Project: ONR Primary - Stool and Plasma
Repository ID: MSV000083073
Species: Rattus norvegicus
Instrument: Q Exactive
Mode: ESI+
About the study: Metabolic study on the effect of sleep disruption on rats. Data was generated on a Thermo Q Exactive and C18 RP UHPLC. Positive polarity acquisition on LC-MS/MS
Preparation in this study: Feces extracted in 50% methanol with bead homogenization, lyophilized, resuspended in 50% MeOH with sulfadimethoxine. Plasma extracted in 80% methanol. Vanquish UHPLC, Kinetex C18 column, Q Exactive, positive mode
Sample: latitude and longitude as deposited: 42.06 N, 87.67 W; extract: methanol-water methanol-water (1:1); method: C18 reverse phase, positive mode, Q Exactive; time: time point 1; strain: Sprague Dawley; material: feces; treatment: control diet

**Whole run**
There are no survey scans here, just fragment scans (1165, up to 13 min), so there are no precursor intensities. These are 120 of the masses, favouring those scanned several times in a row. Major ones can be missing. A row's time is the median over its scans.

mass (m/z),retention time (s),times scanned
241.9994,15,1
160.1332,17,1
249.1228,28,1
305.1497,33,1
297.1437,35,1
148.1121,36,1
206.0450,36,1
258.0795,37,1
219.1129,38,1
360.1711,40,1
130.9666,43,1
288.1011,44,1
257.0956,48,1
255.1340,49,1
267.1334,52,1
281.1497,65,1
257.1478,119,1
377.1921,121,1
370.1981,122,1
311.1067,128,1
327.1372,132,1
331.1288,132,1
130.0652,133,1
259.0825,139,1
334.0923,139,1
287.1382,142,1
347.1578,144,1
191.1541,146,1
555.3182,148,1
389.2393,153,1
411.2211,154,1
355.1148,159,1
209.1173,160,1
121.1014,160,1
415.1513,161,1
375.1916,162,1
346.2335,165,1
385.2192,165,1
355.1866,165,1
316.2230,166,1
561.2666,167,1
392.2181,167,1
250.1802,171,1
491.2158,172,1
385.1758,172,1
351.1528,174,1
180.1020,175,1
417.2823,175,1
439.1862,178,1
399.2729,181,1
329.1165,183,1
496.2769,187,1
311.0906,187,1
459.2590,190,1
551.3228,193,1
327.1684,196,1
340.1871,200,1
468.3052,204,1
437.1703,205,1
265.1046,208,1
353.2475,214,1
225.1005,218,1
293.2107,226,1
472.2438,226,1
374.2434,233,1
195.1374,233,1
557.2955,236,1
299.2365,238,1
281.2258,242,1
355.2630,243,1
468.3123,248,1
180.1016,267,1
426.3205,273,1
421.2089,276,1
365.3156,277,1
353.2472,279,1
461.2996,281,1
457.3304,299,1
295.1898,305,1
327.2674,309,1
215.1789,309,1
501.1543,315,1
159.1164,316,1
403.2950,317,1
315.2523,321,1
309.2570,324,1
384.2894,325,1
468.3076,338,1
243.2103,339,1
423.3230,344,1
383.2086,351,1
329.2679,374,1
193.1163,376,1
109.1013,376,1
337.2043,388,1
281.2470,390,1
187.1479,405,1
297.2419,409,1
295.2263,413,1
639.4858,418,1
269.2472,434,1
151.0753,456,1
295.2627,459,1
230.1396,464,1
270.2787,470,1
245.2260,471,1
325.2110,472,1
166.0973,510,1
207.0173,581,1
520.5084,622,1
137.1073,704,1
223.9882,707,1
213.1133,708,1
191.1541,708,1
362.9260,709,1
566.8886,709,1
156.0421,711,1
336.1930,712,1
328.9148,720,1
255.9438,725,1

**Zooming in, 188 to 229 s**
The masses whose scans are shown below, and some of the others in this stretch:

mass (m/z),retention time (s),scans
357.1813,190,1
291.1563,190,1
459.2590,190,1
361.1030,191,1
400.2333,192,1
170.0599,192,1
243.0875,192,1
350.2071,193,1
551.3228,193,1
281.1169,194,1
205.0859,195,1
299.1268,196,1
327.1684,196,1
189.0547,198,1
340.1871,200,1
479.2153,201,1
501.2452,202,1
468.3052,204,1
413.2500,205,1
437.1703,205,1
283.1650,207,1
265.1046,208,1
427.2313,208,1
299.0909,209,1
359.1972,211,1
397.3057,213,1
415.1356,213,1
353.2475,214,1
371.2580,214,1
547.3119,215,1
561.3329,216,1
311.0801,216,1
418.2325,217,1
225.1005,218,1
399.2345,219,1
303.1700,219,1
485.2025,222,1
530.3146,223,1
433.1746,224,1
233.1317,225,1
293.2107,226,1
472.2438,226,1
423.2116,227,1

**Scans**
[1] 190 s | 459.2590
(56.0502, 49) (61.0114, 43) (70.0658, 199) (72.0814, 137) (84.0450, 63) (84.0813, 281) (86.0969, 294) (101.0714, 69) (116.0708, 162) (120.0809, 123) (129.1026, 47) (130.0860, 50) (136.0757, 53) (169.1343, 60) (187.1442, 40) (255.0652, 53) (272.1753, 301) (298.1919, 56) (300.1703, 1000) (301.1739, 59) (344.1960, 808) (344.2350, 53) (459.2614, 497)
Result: Composition C24H35N4O5+; not identified further. Another ion of the same compound would help confirm this. (p = 0.92).
Fragment ions:
  56.0502 C3H6N+
  70.0658 C4H8N+
  72.0814 C4H10N+
  84.0450 C4H6NO+
  84.0813 C5H10N+
  86.0969 C5H12N+
  101.0714 C4H9N2O+
  116.0708 C5H10NO2+
  120.0809 C8H10N+
  129.1026 C6H13N2O+
  130.0860 C6H12NO2+
  136.0757 C8H10NO+
  169.1343 C9H17N2O+
  187.1442 C9H19N2O2+
  255.0652 C15H11O4+
  272.1753 C16H22N3O+
  298.1919 C18H24N3O+
  300.1703 C17H22N3O2+
  459.2614 precursor

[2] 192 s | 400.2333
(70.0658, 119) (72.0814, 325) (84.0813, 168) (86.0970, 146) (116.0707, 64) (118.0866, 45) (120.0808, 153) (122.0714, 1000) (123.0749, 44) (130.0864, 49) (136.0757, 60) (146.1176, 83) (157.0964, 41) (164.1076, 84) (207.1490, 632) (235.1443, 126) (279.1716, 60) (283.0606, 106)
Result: Small ions: 164.1076 C10H14NO+, 146.1176 C7H16NO2+, 136.0757 C8H10NO+, 122.0714 C6H8N3+, 120.0808 C8H10N+, 116.0707 C5H10NO2+, 86.0970 C5H12N+, 84.0813 C5H10N+, 72.0814 C4H10N+, 70.0658 C4H8N+. Tentative formulas, best first: C21H30N5O3+ 0.16. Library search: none.

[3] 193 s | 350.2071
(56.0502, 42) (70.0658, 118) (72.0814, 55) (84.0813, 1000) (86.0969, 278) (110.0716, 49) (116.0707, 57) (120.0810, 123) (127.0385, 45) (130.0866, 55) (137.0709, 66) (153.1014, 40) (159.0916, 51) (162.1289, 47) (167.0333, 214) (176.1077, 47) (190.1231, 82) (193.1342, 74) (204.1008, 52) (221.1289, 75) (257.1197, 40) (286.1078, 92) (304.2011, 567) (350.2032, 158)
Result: Composition C18H28N3O4+; not identified further. (p = 0.98).
Fragment ions:
  56.0502 C3H6N+
  70.0658 C4H8N+
  72.0814 C4H10N+
  84.0813 C5H10N+
  86.0969 C5H12N+
  110.0716 C5H8N3+
  116.0707 C5H10NO2+
  120.0810 C8H10N+
  127.0385 C6H7O3+
  130.0866 C6H12NO2+
  137.0709 C7H9N2O+
  159.0916 C10H11N2+
  162.1289 C11H16N+
  167.0333 C8H7O4+
  176.1077 C11H14NO+
  190.1231 C12H16NO+
  193.1342 C11H17N2O+
  221.1289 C12H17N2O2+

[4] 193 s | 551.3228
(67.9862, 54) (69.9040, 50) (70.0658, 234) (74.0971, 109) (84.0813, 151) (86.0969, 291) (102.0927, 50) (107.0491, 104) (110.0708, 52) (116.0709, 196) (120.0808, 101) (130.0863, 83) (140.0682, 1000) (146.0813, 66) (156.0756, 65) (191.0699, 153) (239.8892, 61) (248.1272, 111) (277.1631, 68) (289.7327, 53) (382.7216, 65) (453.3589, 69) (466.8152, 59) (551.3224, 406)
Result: Small ions: 146.0813 C6H12NO3+, 130.0863 C6H12NO2+, 120.0808 C8H10N+, 116.0709 C5H10NO2+, 107.0491 C7H7O+, 86.0969 C5H12N+, 84.0813 C5H10N+, 74.0971 C4H12N+. No confident formula. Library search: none.

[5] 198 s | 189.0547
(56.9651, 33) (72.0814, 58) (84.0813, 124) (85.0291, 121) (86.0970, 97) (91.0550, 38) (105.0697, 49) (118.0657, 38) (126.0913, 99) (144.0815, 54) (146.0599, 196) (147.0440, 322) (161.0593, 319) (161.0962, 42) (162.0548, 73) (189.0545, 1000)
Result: Losses from the precursor: CO to 161.0593, C2H2O to 147.0440. Small ions: 126.0913 C7H12NO+, 85.0291 C4H5O2+, 84.0813 C5H10N+, 72.0814 C4H10N+. No confident formula. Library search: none.

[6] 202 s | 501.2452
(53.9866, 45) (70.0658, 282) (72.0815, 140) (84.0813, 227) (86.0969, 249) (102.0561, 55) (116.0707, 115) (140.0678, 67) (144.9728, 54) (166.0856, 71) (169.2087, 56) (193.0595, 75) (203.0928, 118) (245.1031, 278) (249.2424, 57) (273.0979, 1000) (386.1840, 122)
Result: Ion formula probably C24H33N6O6+. The call may need more than this one scan. (p = 0.73).
Possible structures for C24H32N6O6 [M+H]+ (probability):
  13% CC(O)C(NC(=O)C(N)Cc1cnc[nH]1)C(=O)N1CCCC1C(=O)NC(Cc1ccccc1)C(=O)O (in silico)
  87% other
Fragment ions:
  70.0658 C4H8N+
  72.0815 C4H10N+
  84.0813 C5H10N+
  86.0969 C5H12N+
  116.0707 C5H10NO2+
  203.0928 C10H11N4O+
  273.0979 C13H13N4O3+

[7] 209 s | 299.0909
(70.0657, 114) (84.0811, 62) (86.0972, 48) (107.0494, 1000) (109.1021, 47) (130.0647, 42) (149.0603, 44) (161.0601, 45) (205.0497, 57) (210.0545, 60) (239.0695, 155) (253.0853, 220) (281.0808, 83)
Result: Losses from the precursor: CH2O2 to 253.0853, C2H4O2 to 239.0695. Small ions: 107.0494 C7H7O+, 84.0811 C5H10N+, 70.0657 C4H8N+. No confident formula. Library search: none.

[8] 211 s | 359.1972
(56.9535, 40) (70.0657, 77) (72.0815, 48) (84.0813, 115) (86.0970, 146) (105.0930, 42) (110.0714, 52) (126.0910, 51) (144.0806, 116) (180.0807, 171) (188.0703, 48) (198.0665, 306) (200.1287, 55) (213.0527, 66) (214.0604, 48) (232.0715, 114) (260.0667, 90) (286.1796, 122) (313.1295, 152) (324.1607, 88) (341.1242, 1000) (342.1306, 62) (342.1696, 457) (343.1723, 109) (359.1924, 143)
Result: Small ions: 144.0806 C10H10N+, 110.0714 C5H8N3+, 86.0970 C5H12N+, 84.0813 C5H10N+, 70.0657 C4H8N+. No confident formula. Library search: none.

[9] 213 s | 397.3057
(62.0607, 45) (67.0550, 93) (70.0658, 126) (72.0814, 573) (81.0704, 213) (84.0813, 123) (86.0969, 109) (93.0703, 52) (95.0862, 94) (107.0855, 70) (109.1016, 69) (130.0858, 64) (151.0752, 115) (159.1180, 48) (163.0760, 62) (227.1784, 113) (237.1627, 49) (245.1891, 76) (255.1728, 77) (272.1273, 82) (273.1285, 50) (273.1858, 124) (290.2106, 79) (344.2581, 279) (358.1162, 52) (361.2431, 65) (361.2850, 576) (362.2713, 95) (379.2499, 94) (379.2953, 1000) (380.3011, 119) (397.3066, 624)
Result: C22H41N2O4+; most likely C22H40N2O4 as [M+H]+. No structure assigned. (p = 0.95).
Fragment ions:
  62.0607 C2H8NO+
  67.0550 C5H7+
  70.0658 C4H8N+
  72.0814 C4H10N+
  81.0704 C6H9+
  84.0813 C5H10N+
  86.0969 C5H12N+
  93.0703 C7H9+
  95.0862 C7H11+
  107.0855 C8H11+
  109.1016 C8H13+
  130.0858 C6H12NO2+
  151.0752 C9H11O2+
  159.1180 C12H15+
  163.0760 C10H11O2+
  344.2581 C22H34NO2+ (loss of 2 H2O + NH3)
  361.2850 C22H37N2O2+ (loss of 2 H2O)
  379.2953 C22H39N2O3+ (loss of H2O)
  397.3066 precursor

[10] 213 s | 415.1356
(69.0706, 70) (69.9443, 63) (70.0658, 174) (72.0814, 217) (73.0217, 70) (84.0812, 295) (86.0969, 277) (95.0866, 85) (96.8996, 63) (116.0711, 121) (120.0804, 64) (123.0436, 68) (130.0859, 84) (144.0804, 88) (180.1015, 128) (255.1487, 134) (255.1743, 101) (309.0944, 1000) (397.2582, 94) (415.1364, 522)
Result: Small ions: 120.0804 C8H10N+, 116.0711 C5H10NO2+, 86.0969 C5H12N+, 84.0812 C5H10N+, 72.0814 C4H10N+, 70.0658 C4H8N+. No confident formula. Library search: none.

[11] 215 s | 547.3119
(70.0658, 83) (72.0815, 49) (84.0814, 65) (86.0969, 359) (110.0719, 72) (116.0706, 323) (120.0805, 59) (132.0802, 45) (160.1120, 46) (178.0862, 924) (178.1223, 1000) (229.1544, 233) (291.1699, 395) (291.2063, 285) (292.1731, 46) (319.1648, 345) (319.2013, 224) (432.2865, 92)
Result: C28H43N4O7+; most likely C28H42N4O7 as [M+H]+. No structure assigned. (p = 0.92).
Fragment ions:
  70.0658 C4H8N+
  72.0815 C4H10N+
  84.0814 C5H10N+
  86.0969 C5H12N+
  110.0719 C5H8N3+
  116.0706 C5H10NO2+
  120.0805 C8H10N+
  132.0802 C9H10N+
  160.1120 C11H14N+
  178.0862 C10H12NO2+
  178.1223 C11H16NO+
  229.1544 C11H21N2O3+
  291.1699 C16H23N2O3+
  291.2063 C17H27N2O2+
  319.1648 C17H23N2O4+
  319.2013 C18H27N2O3+
  432.2865 C24H38N3O4+

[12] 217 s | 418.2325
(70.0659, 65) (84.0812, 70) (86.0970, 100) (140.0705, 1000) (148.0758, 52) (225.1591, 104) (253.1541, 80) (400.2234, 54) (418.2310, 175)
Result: C22H32N3O5+; most likely C22H31N3O5 as [M+H]+. No structure assigned. (p = 0.91).
Possible structures for C22H31N3O5 [M+H]+ (probability):
  10% CCC(C)C(NC(=O)C1CCCN1C(C)=O)C(=O)NC(Cc1ccccc1)C(=O)O (in silico)
  4% CC(=O)N1CCCC1C(=O)NC(CC(C)C)C(=O)NC(Cc1ccccc1)C(=O)O (in silico)
  3% CC(=O)N1CCCC1C(=O)NC(Cc1ccccc1)C(=O)NC(CC(C)C)C(=O)O
  83% other
Fragment ions:
  70.0659 C4H8N+
  84.0812 C5H10N+
  86.0970 C5H12N+
  140.0705 C7H10NO2+
  148.0758 C9H10NO+
  253.1541 C13H21N2O3+
  400.2234 C22H30N3O4+ (loss of H2O)
  418.2310 precursor

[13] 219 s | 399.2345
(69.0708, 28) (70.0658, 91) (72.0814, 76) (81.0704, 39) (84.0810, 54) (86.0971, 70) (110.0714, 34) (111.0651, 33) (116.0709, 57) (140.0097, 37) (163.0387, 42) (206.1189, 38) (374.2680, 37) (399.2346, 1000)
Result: Ion formula probably C17H31N6O5+. The call may need more than this one scan. (p = 0.61).
Fragment ions:
  69.0708 C5H9+
  70.0658 C4H8N+
  72.0814 C4H10N+
  81.0704 C6H9+
  84.0810 C5H10N+
  86.0971 C5H12N+
  110.0714 C5H8N3+
  116.0709 C5H10NO2+
  140.0097 C4H2N3O3+
  163.0387 C9H7O3+
  206.1189 C12H16NO2+
  399.2346 precursor

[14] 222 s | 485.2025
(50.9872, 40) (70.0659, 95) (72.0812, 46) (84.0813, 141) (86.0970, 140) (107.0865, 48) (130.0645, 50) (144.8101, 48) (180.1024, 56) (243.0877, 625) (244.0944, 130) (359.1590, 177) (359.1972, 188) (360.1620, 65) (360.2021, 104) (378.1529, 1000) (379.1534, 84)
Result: Small ions: 86.0970 C5H12N+, 84.0813 C5H10N+. No confident formula. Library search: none.

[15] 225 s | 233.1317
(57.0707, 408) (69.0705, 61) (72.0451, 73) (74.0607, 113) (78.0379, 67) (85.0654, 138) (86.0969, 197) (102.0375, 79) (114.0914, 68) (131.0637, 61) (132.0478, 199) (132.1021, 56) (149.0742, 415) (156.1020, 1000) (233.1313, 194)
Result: C10H21N2O2S+; most likely C10H20N2O2S as [M+H]+. No structure assigned. (p = 0.99). Class: Carboxylic acids and derivatives.
Possible structures for C10H20N2O2S [M+H]+ (probability):
  15% CCC(C)C(=O)NCCC(=O)NCCS (in silico)
  85% other
Fragment ions:
  57.0707 C4H9+
  69.0705 C5H9+
  72.0451 C3H6NO+
  74.0607 C3H8NO+
  78.0379 C2H8NS+
  85.0654 C5H9O+
  86.0969 C5H12N+
  102.0375 C4H8NS+
  114.0914 C6H12NO+
  131.0637 C5H11N2S+
  132.0478 C5H10NOS+
  132.1021 C6H14NO2+
  149.0742 C5H13N2OS+ (loss of C5H8O)
  156.1020 C8H14NO2+ (loss of C2H7NS)
  233.1313 precursor

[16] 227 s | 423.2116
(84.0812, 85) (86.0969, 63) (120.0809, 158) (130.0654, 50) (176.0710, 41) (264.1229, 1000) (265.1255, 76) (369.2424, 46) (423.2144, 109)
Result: C21H31N2O7+; most likely C21H30N2O7 as [M+H]+. No structure assigned. (p = 0.94). Class: Carboxylic acids and derivatives.
Possible structures for C21H30N2O7 [M+H]+ (probability):
  10% CC(C)CC(NC(=O)C(Cc1ccccc1)NC(CCCC(=O)O)C(=O)O)C(=O)O (in silico)
  4% CCC(C)C(NC(=O)C(Cc1ccccc1)NC(CCCC(=O)O)C(=O)O)C(=O)O (in silico)
  86% other
Fragment ions:
  84.0812 C5H10N+
  86.0969 C5H12N+
  120.0809 C8H10N+
  130.0654 C9H8N+
  176.0710 C10H10NO2+
  264.1229 C14H18NO4+
  423.2144 precursor

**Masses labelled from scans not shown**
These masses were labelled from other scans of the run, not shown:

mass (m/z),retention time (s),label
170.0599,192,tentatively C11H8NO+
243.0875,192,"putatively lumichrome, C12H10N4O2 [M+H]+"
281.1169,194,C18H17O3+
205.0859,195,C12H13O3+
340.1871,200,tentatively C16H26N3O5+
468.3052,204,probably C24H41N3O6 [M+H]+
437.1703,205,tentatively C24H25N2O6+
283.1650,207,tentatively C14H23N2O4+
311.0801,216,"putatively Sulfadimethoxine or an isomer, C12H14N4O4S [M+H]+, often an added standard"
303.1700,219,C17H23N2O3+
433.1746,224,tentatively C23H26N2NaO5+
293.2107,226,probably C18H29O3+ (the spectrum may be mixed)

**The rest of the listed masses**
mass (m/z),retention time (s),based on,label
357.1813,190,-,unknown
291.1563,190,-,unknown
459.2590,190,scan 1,probably C24H35N4O5+
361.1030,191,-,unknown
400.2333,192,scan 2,unknown
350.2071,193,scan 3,C18H28N3O4+
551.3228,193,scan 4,unknown
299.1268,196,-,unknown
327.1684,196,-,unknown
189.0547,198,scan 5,unknown
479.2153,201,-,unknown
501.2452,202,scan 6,tentatively C24H33N6O6+
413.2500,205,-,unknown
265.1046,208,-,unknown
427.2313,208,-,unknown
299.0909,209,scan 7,unknown
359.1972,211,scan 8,unknown
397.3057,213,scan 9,probably C22H40N2O4 [M+H]+
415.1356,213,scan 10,unknown
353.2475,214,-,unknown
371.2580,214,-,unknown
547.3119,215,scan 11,probably C28H42N4O7 [M+H]+
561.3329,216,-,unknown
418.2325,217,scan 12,probably C22H31N3O5 [M+H]+
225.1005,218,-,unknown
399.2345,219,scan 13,tentatively C17H31N6O5+
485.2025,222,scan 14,unknown
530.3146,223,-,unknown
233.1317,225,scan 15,probably C10H20N2O2S [M+H]+
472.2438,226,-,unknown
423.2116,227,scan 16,probably C21H30N2O7 [M+H]+